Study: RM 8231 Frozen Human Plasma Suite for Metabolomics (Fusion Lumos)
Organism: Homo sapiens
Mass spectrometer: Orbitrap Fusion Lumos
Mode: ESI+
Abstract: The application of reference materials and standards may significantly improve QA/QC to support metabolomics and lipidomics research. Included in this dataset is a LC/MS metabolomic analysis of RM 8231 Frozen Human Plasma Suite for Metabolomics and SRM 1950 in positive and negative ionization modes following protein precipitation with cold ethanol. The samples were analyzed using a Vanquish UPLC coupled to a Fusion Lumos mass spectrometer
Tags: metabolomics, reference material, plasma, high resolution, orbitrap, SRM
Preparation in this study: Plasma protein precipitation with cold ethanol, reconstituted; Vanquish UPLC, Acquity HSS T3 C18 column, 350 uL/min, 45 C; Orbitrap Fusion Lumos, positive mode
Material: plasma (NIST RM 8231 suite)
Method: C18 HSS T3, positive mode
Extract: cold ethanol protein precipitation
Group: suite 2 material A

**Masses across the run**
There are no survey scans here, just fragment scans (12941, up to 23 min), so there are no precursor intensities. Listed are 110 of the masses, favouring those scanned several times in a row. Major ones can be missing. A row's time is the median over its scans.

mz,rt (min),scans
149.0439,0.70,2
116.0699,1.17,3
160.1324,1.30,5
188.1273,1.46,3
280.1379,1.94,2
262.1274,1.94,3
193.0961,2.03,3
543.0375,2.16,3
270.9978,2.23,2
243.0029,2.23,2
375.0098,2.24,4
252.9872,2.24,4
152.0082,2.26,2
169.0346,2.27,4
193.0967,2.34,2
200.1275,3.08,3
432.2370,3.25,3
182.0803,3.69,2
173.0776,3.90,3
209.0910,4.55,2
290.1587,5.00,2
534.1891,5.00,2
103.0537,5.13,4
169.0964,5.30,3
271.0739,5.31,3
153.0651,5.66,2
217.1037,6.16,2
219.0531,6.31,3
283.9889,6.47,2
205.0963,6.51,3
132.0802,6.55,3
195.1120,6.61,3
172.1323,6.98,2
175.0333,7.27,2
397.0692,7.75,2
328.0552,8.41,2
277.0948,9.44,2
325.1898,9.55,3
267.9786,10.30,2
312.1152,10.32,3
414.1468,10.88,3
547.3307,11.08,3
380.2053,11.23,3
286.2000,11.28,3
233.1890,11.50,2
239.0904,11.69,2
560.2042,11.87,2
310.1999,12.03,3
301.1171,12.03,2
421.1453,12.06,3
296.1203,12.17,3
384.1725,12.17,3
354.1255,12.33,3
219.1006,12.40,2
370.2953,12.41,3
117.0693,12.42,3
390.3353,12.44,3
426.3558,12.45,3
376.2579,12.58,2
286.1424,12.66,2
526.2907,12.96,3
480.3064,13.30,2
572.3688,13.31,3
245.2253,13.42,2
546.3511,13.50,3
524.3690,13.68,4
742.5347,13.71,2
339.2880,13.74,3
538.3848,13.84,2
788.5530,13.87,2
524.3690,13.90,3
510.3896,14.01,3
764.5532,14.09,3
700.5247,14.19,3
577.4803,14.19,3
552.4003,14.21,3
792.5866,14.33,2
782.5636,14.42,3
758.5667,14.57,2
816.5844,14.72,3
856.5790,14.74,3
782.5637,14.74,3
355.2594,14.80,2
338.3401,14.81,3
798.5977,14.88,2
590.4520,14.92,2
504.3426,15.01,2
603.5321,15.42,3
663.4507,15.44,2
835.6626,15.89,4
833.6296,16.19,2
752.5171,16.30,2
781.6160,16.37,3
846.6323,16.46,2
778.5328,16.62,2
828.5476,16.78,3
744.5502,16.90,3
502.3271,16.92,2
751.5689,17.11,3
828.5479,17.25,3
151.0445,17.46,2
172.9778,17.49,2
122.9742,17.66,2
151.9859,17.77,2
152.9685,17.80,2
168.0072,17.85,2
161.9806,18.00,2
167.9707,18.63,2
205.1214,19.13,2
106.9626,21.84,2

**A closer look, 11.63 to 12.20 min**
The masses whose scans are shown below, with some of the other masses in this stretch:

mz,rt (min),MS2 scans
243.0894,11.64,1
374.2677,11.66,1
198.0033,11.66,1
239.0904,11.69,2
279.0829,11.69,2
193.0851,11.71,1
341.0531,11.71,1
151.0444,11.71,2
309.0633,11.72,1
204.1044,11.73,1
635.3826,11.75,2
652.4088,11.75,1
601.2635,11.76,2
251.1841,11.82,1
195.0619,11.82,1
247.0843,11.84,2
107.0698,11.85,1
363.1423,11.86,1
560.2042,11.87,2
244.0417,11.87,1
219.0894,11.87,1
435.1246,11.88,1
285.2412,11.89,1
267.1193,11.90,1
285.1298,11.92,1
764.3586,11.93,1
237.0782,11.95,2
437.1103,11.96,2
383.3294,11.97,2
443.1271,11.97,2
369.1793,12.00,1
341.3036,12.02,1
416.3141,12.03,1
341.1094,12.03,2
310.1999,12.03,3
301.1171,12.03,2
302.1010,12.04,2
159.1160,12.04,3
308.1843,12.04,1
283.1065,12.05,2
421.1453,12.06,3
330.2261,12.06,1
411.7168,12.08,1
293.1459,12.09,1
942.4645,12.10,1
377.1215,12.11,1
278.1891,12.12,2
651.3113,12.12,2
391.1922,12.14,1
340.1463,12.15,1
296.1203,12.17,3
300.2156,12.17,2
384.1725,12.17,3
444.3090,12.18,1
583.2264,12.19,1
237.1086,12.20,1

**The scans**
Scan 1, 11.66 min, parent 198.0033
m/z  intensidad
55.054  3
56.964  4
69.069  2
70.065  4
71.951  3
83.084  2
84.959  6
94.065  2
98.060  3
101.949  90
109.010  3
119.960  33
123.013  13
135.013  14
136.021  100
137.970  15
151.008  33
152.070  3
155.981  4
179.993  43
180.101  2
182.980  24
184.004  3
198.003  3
Likely formula C8H7NOS2 ([M+H]+, ion C8H8NOS2+). Likely class: Benzothiazoles.
Peak assignments: m/z 198.003 C8H8NOS2+ precursor; m/z 182.980 C7H5NOS2+•; m/z 179.993 C8H6NS2+ loss of H2O; m/z 151.008 C7H5NOS+•; m/z 136.021 C7H6NS+ loss of CH2OS; m/z 135.013 C7H5NS+•; m/z 123.013 C6H5NS+•
Ranked candidates for C8H7NOS2 [M+H]+: 2-methylsulfinyl-1,3-benzothiazole, CS(=O)c1nc2ccccc2s1 (in silico): 21%; not listed: 79%

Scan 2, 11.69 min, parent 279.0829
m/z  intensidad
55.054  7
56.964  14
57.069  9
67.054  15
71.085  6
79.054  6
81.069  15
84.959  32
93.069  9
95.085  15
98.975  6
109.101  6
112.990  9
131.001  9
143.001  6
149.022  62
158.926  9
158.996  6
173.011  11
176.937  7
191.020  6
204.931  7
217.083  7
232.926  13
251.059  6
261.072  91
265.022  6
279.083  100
Likely formula C12H16O6 ([M+Na]+, ion C12H16NaO6+).
Peak assignments: m/z 279.083 C12H16NaO6+ precursor; m/z 261.072 C12H14NaO5+ loss of H2O; m/z 217.083 C11H14NaO3+ loss of CH2O3; m/z 149.022 C8H5O3+; m/z 109.101 C8H13+; m/z 95.085 C7H11+; m/z 93.069 C7H9+; m/z 81.069 C6H9+; m/z 79.054 C6H7+; m/z 71.085 C5H11+; m/z 67.054 C5H7+; m/z 57.069 C4H9+; m/z 55.054 C4H7+

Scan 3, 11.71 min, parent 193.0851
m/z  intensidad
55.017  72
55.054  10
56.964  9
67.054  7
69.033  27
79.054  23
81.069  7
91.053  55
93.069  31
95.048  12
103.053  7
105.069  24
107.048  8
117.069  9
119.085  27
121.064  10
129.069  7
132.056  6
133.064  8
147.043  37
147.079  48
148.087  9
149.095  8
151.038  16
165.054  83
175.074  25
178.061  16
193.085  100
The ion is C11H13O3+. Possibly formed in the source.
Peak assignments: m/z 193.085 C11H13O3+ precursor; m/z 178.061 C10H10O3+•; m/z 175.074 C11H11O2+ loss of H2O; m/z 165.054 C9H9O3+ loss of C2H4; m/z 151.038 C8H7O3+ loss of C3H6; m/z 149.095 C10H13O+ loss of CO2; m/z 148.087 C10H12O+•; m/z 147.079 C10H11O+ loss of CH2O2; m/z 147.043 C9H7O2+ loss of C2H6O; m/z 133.064 C9H9O+ loss of C2H4O2; m/z 129.069 C10H9+ loss of CH2O2 + H2O; m/z 121.064 C8H9O+ loss of C3H4O2; m/z 119.085 C9H11+ loss of C2H2O3; m/z 117.069 C9H9+ loss of C2H4O3; m/z 107.048 C7H7O+ loss of C4H6O2; m/z 105.069 C8H9+ loss of C3H4O3; m/z 103.053 C8H7+ loss of C3H6O3; m/z 95.048 C6H7O+ loss of C5H6O2; m/z 93.069 C7H9+; m/z 91.053 C7H7+; m/z 81.069 C6H9+; m/z 79.054 C6H7+; m/z 69.033 C4H5O+; m/z 67.054 C5H7+; m/z 55.054 C4H7+; m/z 55.017 C3H3O+

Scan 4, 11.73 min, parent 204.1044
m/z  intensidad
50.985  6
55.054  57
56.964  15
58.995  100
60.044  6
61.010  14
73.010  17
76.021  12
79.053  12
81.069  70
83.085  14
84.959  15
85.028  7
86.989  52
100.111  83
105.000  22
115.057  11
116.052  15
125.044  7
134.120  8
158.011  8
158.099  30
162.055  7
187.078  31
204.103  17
Likely formula C9H17NO2S ([M+H]+, ion C9H18NO2S+). Likely class: Carboxylic acids and derivatives.
Peak assignments: m/z 204.103 C9H18NO2S+ precursor; m/z 187.078 C9H15O2S+ loss of NH3; m/z 158.099 C8H16NS+ loss of CH2O2; m/z 116.052 C5H10NS+ loss of C4H8O2; m/z 115.057 C6H11S+ loss of C3H7NO2; m/z 105.000 C3H5O2S+ loss of C6H13N; m/z 100.111 C6H14N+; m/z 86.989 C3H3OS+; m/z 85.028 C4H5O2+; m/z 83.085 C6H11+; m/z 81.069 C6H9+; m/z 79.053 C6H7+; m/z 76.021 C2H6NS+; m/z 73.010 C3H5S+; m/z 61.010 C2H5S+; m/z 60.044 C2H6NO+; m/z 58.995 C2H3S+; m/z 55.054 C4H7+
Ranked candidates for C9H17NO2S [M+H]+: 2-pentyl-1,3-thiazolidine-4-carboxylic acid, CCCCCC1NC(C(=O)O)CS1: 27%; 2-pentan-2-yl-1,3-thiazolidine-4-carboxylic acid, CCCC(C)C1NC(C(=O)O)CS1: 12%; CC(C)CCC1NC(C(=O)O)CS1 (in silico): 4%; CCC(C)CC1NC(C(=O)O)CS1 (in silico): 3%; not listed: 54%

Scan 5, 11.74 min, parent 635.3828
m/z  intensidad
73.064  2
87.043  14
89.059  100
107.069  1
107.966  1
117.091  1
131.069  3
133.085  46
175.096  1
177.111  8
Likely HO-PEG14-OH, OCCOCCOCCOCCOCCOCCOCCOCCOCCOCCOCCOCCOCCOCCO (C28H58O15, [M+H]+). Likely class: Organooxygen compounds.
Peak assignments: m/z 177.111 C8H17O4+ from *CCOCCOCCOCCO; m/z 133.085 C6H13O3+ from *CCOCCOCCO; m/z 89.059 C4H9O2+ from *CCOCCO; m/z 87.043 C4H7O2+
Ranked candidates for C28H58O15 [M+H]+: HO-PEG14-OH, OCCOCCOCCOCCOCCOCCOCCOCCOCCOCCOCCOCCOCCOCCO: 83%; not listed: 17%

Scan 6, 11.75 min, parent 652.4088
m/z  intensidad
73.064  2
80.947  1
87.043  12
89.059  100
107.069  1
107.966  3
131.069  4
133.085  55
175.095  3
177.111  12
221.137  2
Elutes with scan 5, and together they fit one molecule, C28H58O15, as [M+H]+ there and [M+NH4]+ here. Tentative: HO-PEG14-OH (C28H58O15, [M+NH4]+), OCCOCCOCCOCCOCCOCCOCCOCCOCCOCCOCCOCCOCCOCCO, or a close isomer.
Peak assignments: m/z 221.137 C10H21O5+; m/z 177.111 C8H17O4+; m/z 175.095 C8H15O4+; m/z 133.085 C6H13O3+; m/z 131.069 C6H11O3+; m/z 89.059 C4H9O2+; m/z 87.043 C4H7O2+; m/z 73.064 C4H9O+

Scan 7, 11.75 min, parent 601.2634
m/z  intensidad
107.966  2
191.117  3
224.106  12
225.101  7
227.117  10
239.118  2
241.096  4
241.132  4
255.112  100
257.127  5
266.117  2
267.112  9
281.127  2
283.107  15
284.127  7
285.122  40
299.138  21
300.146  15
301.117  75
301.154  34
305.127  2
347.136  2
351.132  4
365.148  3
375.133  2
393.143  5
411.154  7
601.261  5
Likely formula C33H36N4O7 ([M+H]+, ion C33H37N4O7+). Likely class: Tetrapyrroles and derivatives.
Peak assignments: m/z 601.261 C33H37N4O7+ precursor; m/z 351.132 C20H19N2O4+; m/z 301.117 C16H17N2O4+; m/z 300.146 C17H20N2O3+•; m/z 299.138 C17H19N2O3+; m/z 285.122 C16H17N2O3+; m/z 284.127 C17H18NO3+; m/z 283.107 C16H15N2O3+; m/z 267.112 C16H15N2O2+; m/z 257.127 C15H17N2O2+; m/z 255.112 C15H15N2O2+; m/z 241.096 C14H13N2O2+; m/z 227.117 C14H15N2O+; m/z 225.101 C14H13N2O+; m/z 224.106 C15H14NO+

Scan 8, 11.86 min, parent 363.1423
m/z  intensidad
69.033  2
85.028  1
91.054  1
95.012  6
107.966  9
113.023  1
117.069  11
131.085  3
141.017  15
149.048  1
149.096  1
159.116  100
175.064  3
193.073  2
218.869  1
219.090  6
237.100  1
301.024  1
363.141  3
The ion is C19H23O7+.
Peak assignments: m/z 363.141 C19H23O7+ precursor; m/z 159.116 C12H15+; m/z 141.017 C6H5O4+; m/z 117.069 C9H9+; m/z 95.012 C5H3O2+

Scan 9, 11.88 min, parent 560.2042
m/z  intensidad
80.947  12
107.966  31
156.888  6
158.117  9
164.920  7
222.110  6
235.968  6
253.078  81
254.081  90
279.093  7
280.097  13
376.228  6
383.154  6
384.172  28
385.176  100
Likely formula C27H33N3O8S ([M+H]+, ion C27H34N3O8S+). Likely class: Benzothiazepines.
Peak assignments: m/z 383.154 C25H23N2S+; m/z 280.097 C20H12N2+•; m/z 279.093 C17H15N2S+; m/z 254.081 C18H10N2+•; m/z 253.078 C15H13N2S+; m/z 222.110 C12H16NO3+; m/z 158.117 C8H16NO2+
Ranked candidates for C27H33N3O8S [M+H]+: O=C(O)C1OC(OCCOCCN2CCN(C3=Nc4ccccc4Sc4ccccc43)CC2)C(O)C(O)C1O (in silico): 21%; not listed: 79%

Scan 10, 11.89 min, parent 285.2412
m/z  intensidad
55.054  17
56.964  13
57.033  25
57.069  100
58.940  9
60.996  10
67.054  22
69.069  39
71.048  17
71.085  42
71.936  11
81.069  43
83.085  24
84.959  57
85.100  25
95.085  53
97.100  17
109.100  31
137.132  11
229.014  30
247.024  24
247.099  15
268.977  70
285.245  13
The ion is C17H33O3+.
Peak assignments: m/z 137.132 C10H17+; m/z 109.100 C8H13+; m/z 97.100 C7H13+; m/z 95.085 C7H11+; m/z 85.100 C6H13+; m/z 83.085 C6H11+; m/z 81.069 C6H9+; m/z 71.085 C5H11+; m/z 71.048 C4H7O+; m/z 69.069 C5H9+; m/z 67.054 C5H7+; m/z 57.069 C4H9+; m/z 57.033 C3H5O+; m/z 55.054 C4H7+

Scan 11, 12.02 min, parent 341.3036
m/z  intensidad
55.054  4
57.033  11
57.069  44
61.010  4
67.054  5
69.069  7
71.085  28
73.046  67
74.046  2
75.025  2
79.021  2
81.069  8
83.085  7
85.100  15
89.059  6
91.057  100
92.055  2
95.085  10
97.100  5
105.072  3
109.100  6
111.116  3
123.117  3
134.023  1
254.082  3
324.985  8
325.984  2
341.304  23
The ion is C21H41O3+. Some main peaks are unassigned, so the spectrum may be mixed.

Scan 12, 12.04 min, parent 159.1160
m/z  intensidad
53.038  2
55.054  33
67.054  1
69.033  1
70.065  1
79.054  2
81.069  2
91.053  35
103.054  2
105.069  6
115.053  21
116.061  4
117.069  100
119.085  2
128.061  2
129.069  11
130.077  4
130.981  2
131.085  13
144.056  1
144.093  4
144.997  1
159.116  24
The ion is C12H15+.
Peak assignments: m/z 159.116 C12H15+ precursor; m/z 131.085 C10H11+ loss of C2H4; m/z 129.069 C10H9+ loss of C2H6; m/z 117.069 C9H9+ loss of C3H6; m/z 115.053 C9H7+ loss of C3H8; m/z 105.069 C8H9+ loss of C4H6; m/z 91.053 C7H7+ loss of C5H8; m/z 55.054 C4H7+

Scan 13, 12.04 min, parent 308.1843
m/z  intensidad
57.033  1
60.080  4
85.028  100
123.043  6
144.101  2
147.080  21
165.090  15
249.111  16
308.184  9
The ion is C17H26NO4+.
Peak assignments: m/z 308.184 C17H26NO4+ precursor; m/z 249.111 C14H17O4+ loss of C3H9N; m/z 165.090 C10H13O2+; m/z 147.080 C10H11O+; m/z 123.043 C7H7O2+; m/z 85.028 C4H5O2+

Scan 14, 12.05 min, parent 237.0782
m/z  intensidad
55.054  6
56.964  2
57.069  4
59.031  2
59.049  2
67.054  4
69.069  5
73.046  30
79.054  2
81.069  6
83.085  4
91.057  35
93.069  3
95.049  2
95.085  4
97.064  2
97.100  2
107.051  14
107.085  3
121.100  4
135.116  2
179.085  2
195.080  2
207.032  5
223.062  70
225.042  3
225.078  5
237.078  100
Likely siloxane background ion. Possibly formed in the source.

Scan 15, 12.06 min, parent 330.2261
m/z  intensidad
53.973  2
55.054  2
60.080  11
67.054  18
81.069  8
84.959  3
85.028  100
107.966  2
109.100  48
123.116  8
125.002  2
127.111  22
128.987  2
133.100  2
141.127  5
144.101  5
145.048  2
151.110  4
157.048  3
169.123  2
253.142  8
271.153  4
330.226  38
Lipid: CAR 10:1;O (C17H31NO5, [M+H]+).
Peak assignments: m/z 330.226 C17H32NO5+ precursor; m/z 253.142 C14H21O4+; m/z 144.101 C7H14NO2+; m/z 141.127 C9H17O+; m/z 127.111 C8H15O+; m/z 123.116 C9H15+; m/z 109.100 C8H13+; m/z 85.028 C4H5O2+; m/z 81.069 C6H9+; m/z 67.054 C5H7+; m/z 60.080 C3H10N+

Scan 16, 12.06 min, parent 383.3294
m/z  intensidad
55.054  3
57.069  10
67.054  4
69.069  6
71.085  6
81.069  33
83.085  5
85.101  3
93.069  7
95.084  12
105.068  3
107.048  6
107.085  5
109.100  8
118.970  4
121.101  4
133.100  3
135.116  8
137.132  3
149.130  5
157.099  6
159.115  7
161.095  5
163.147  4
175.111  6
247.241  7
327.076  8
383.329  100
[M+H]+ of C27H42O; a weak lead is 3,5-cholestadien-7-one, CC(C)CCCC(C)C1CCC2C3C(=O)C=C4C=CCCC4(C)C3CCC12C or something close to it. Likely class: Steroids and steroid derivatives.
Peak assignments: m/z 383.329 C27H43O+ precursor; m/z 247.241 C18H31+; m/z 175.111 C12H15O+; m/z 163.147 C12H19+; m/z 161.095 C11H13O+; m/z 159.115 C12H15+; m/z 157.099 C12H13+; m/z 137.132 C10H17+; m/z 135.116 C10H15+; m/z 133.100 C10H13+; m/z 121.101 C9H13+; m/z 109.100 C8H13+; m/z 107.085 C8H11+; m/z 107.048 C7H7O+; m/z 105.068 C8H9+; m/z 95.084 C7H11+; m/z 93.069 C7H9+; m/z 85.101 C6H13+; m/z 83.085 C6H11+; m/z 81.069 C6H9+; m/z 71.085 C5H11+; m/z 69.069 C5H9+; m/z 67.054 C5H7+; m/z 57.069 C4H9+; m/z 55.054 C4H7+
Ranked candidates for C27H42O [M+H]+: 3,5-cholestadien-7-one, CC(C)CCCC(C)C1CCC2C3C(=O)C=C4C=CCCC4(C)C3CCC12C: 41%; CC(C)CCCC(C)C1CCC2C3=CC=C4CC(=O)CCC4(C)C3CCC21C: 20%; CC(C)CCCC(C)C1CCC2C3=CC(=O)C4CC=CCC4(C)C3CCC21C: 6%; not listed: 33%

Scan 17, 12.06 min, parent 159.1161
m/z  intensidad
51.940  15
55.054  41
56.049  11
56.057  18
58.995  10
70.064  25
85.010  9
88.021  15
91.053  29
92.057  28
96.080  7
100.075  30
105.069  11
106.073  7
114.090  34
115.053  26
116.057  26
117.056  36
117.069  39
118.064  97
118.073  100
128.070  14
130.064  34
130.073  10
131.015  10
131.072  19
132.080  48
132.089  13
Precursor loses C3H6 to 117.069, C5H8 to 91.053. Fragments with one fitting formula: 117.069 C9H9+, 115.053 C9H7+, 105.069 C8H9+, 91.053 C7H7+, 55.054 C4H7+. Commonly read as 91.053 (benzyl or tropylium), though other structures fit.

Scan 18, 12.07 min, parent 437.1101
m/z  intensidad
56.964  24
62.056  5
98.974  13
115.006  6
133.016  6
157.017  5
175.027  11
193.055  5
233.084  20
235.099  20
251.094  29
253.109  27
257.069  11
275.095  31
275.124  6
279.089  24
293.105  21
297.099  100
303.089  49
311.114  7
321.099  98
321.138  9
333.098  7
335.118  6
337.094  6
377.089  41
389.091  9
Likely metal adduct ion.

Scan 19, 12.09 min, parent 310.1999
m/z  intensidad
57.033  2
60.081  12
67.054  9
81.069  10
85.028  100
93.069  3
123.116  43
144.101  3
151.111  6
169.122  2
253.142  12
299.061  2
The ion is C17H28NO4+. Likely class: Fatty Acyls.
Peak assignments: m/z 253.142 C14H21O4+ loss of C3H7N; m/z 151.111 C10H15O+; m/z 123.116 C9H15+; m/z 85.028 C4H5O2+; m/z 81.069 C6H9+; m/z 67.054 C5H7+; m/z 60.081 C3H10N+

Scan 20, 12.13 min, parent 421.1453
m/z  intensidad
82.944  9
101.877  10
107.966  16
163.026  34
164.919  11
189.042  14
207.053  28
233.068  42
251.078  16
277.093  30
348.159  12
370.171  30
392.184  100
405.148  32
Tentative composition C19H26NaO9+. This scan alone may not settle the call. Some main peaks are unassigned, so the spectrum may be mixed.

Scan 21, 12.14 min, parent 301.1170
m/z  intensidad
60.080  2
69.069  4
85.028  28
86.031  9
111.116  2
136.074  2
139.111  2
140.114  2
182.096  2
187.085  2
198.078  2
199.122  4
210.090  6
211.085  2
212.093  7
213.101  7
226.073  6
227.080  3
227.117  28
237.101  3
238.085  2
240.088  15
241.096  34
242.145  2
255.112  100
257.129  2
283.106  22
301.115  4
Likely formula C16H16N2O4 ([M+H]+, ion C16H17N2O4+).
Peak assignments: m/z 301.115 C16H17N2O4+ precursor; m/z 283.106 C16H15N2O3+ loss of H2O; m/z 255.112 C15H15N2O2+ loss of CH2O2; m/z 241.096 C14H13N2O2+ loss of C2H4O2; m/z 240.088 C14H12N2O2+•; m/z 227.117 C14H15N2O+ loss of C2H2O3; m/z 213.101 C13H13N2O+ loss of C3H4O3; m/z 210.090 C14H12NO+ loss of C2H5NO3; m/z 85.028 C4H5O2+
Ranked candidates for C16H16N2O4 [M+H]+: C=CC1=C(C)C(=CC2=C(C)C(=CCC(=O)O)C(=O)N2)NC1=O (in silico): 5%; C=CC1=C(C)C(=O)NC1=CC1=C(C)C(=CCC(=O)O)C(=O)N1 (in silico): 5%; not listed: 90%

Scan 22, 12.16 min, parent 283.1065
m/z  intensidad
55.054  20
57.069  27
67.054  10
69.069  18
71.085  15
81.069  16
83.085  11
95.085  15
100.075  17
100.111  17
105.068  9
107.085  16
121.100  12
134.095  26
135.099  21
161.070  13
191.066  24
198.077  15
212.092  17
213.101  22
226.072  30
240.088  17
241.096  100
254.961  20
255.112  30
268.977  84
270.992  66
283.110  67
The ion is C16H15N2O3+. This scan alone may not settle the call.
Peak assignments: m/z 255.112 C15H15N2O2+ loss of CO; m/z 241.096 C14H13N2O2+ loss of C2H2O; m/z 240.088 C14H12N2O2+•; m/z 226.072 C13H10N2O2+•; m/z 213.101 C13H13N2O+ loss of C3H2O2; m/z 212.092 C13H12N2O+•; m/z 198.077 C12H10N2O+•; m/z 161.070 C9H9N2O+; m/z 107.085 C8H11+; m/z 105.068 C8H9+; m/z 81.069 C6H9+; m/z 69.069 C5H9+; m/z 67.054 C5H7+; m/z 57.069 C4H9+; m/z 55.054 C4H7+

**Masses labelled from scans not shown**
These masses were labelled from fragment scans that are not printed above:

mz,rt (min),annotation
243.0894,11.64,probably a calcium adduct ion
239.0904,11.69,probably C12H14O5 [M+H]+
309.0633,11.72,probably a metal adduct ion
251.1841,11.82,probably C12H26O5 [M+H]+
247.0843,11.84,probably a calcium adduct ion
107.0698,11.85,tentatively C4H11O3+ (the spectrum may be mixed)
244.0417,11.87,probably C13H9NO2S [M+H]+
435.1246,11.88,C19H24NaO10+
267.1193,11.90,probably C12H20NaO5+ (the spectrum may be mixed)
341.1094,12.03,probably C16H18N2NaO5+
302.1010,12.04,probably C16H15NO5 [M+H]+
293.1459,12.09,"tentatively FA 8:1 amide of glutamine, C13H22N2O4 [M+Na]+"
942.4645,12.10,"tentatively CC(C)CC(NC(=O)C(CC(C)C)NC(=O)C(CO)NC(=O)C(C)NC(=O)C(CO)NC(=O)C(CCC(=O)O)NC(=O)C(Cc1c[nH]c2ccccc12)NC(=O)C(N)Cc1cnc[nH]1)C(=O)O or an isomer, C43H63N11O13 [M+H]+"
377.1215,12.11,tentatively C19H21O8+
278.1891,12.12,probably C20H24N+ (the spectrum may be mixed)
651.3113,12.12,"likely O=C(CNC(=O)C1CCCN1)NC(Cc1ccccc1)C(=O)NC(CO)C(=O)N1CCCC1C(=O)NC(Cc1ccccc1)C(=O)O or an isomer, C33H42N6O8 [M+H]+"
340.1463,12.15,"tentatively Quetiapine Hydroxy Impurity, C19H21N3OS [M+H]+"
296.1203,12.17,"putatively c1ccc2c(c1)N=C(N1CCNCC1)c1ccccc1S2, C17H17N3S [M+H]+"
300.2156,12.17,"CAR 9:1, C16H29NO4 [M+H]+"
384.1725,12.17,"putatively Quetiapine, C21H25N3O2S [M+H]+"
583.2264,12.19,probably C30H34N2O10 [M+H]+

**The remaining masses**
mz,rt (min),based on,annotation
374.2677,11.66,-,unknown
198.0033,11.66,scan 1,probably C8H7NOS2 [M+H]+
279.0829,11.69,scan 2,probably C12H16O6 [M+Na]+
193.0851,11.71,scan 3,C11H13O3+
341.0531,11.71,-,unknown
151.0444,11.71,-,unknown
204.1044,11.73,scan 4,probably C9H17NO2S [M+H]+
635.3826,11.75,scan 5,"likely HO-PEG14-OH, C28H58O15 [M+H]+, usually a lab contaminant"
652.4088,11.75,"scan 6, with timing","probably [M+NH4]+ of the molecule that gives 635.3826 (likely HO-PEG14-OH), usually a lab contaminant"
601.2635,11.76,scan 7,probably C33H36N4O7 [M+H]+
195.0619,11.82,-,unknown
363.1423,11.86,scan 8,C19H23O7+
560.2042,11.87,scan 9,probably C27H33N3O8S [M+H]+
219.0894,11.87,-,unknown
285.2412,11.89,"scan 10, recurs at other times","C17H33O3+ (perhaps background, or a peak's tail)"
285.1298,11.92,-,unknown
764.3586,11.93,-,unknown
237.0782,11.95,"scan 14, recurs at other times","probably a siloxane background ion (perhaps background, or a peak's tail)"
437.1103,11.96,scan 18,probably a metal adduct ion
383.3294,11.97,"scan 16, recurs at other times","tentatively 3,5-cholestadien-7-one or an isomer, C27H42O [M+H]+ (perhaps background, or a peak's tail)"
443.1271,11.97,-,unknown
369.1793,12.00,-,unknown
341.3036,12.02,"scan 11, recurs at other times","probably C21H41O3+ (the spectrum may be mixed) (perhaps background, or a peak's tail)"
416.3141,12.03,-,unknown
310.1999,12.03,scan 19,C17H28NO4+
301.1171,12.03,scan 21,probably C16H16N2O4 [M+H]+
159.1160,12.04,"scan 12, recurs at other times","C12H15+ (perhaps background, or a peak's tail)"
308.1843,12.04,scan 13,C17H26NO4+
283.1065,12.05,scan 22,probably C16H15N2O3+
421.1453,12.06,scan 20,tentatively C19H26NaO9+ (the spectrum may be mixed)
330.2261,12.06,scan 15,"CAR 10:1;O, C17H31NO5 [M+H]+"
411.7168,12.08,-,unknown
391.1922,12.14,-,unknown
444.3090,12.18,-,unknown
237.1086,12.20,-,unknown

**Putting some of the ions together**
- At 11.75 min, 2 masses probably come from one molecule, likely HO-PEG14-OH (C28H58O15), usually a lab contaminant: 635.3826 [M+H]+ and 652.4088 [M+NH4]+.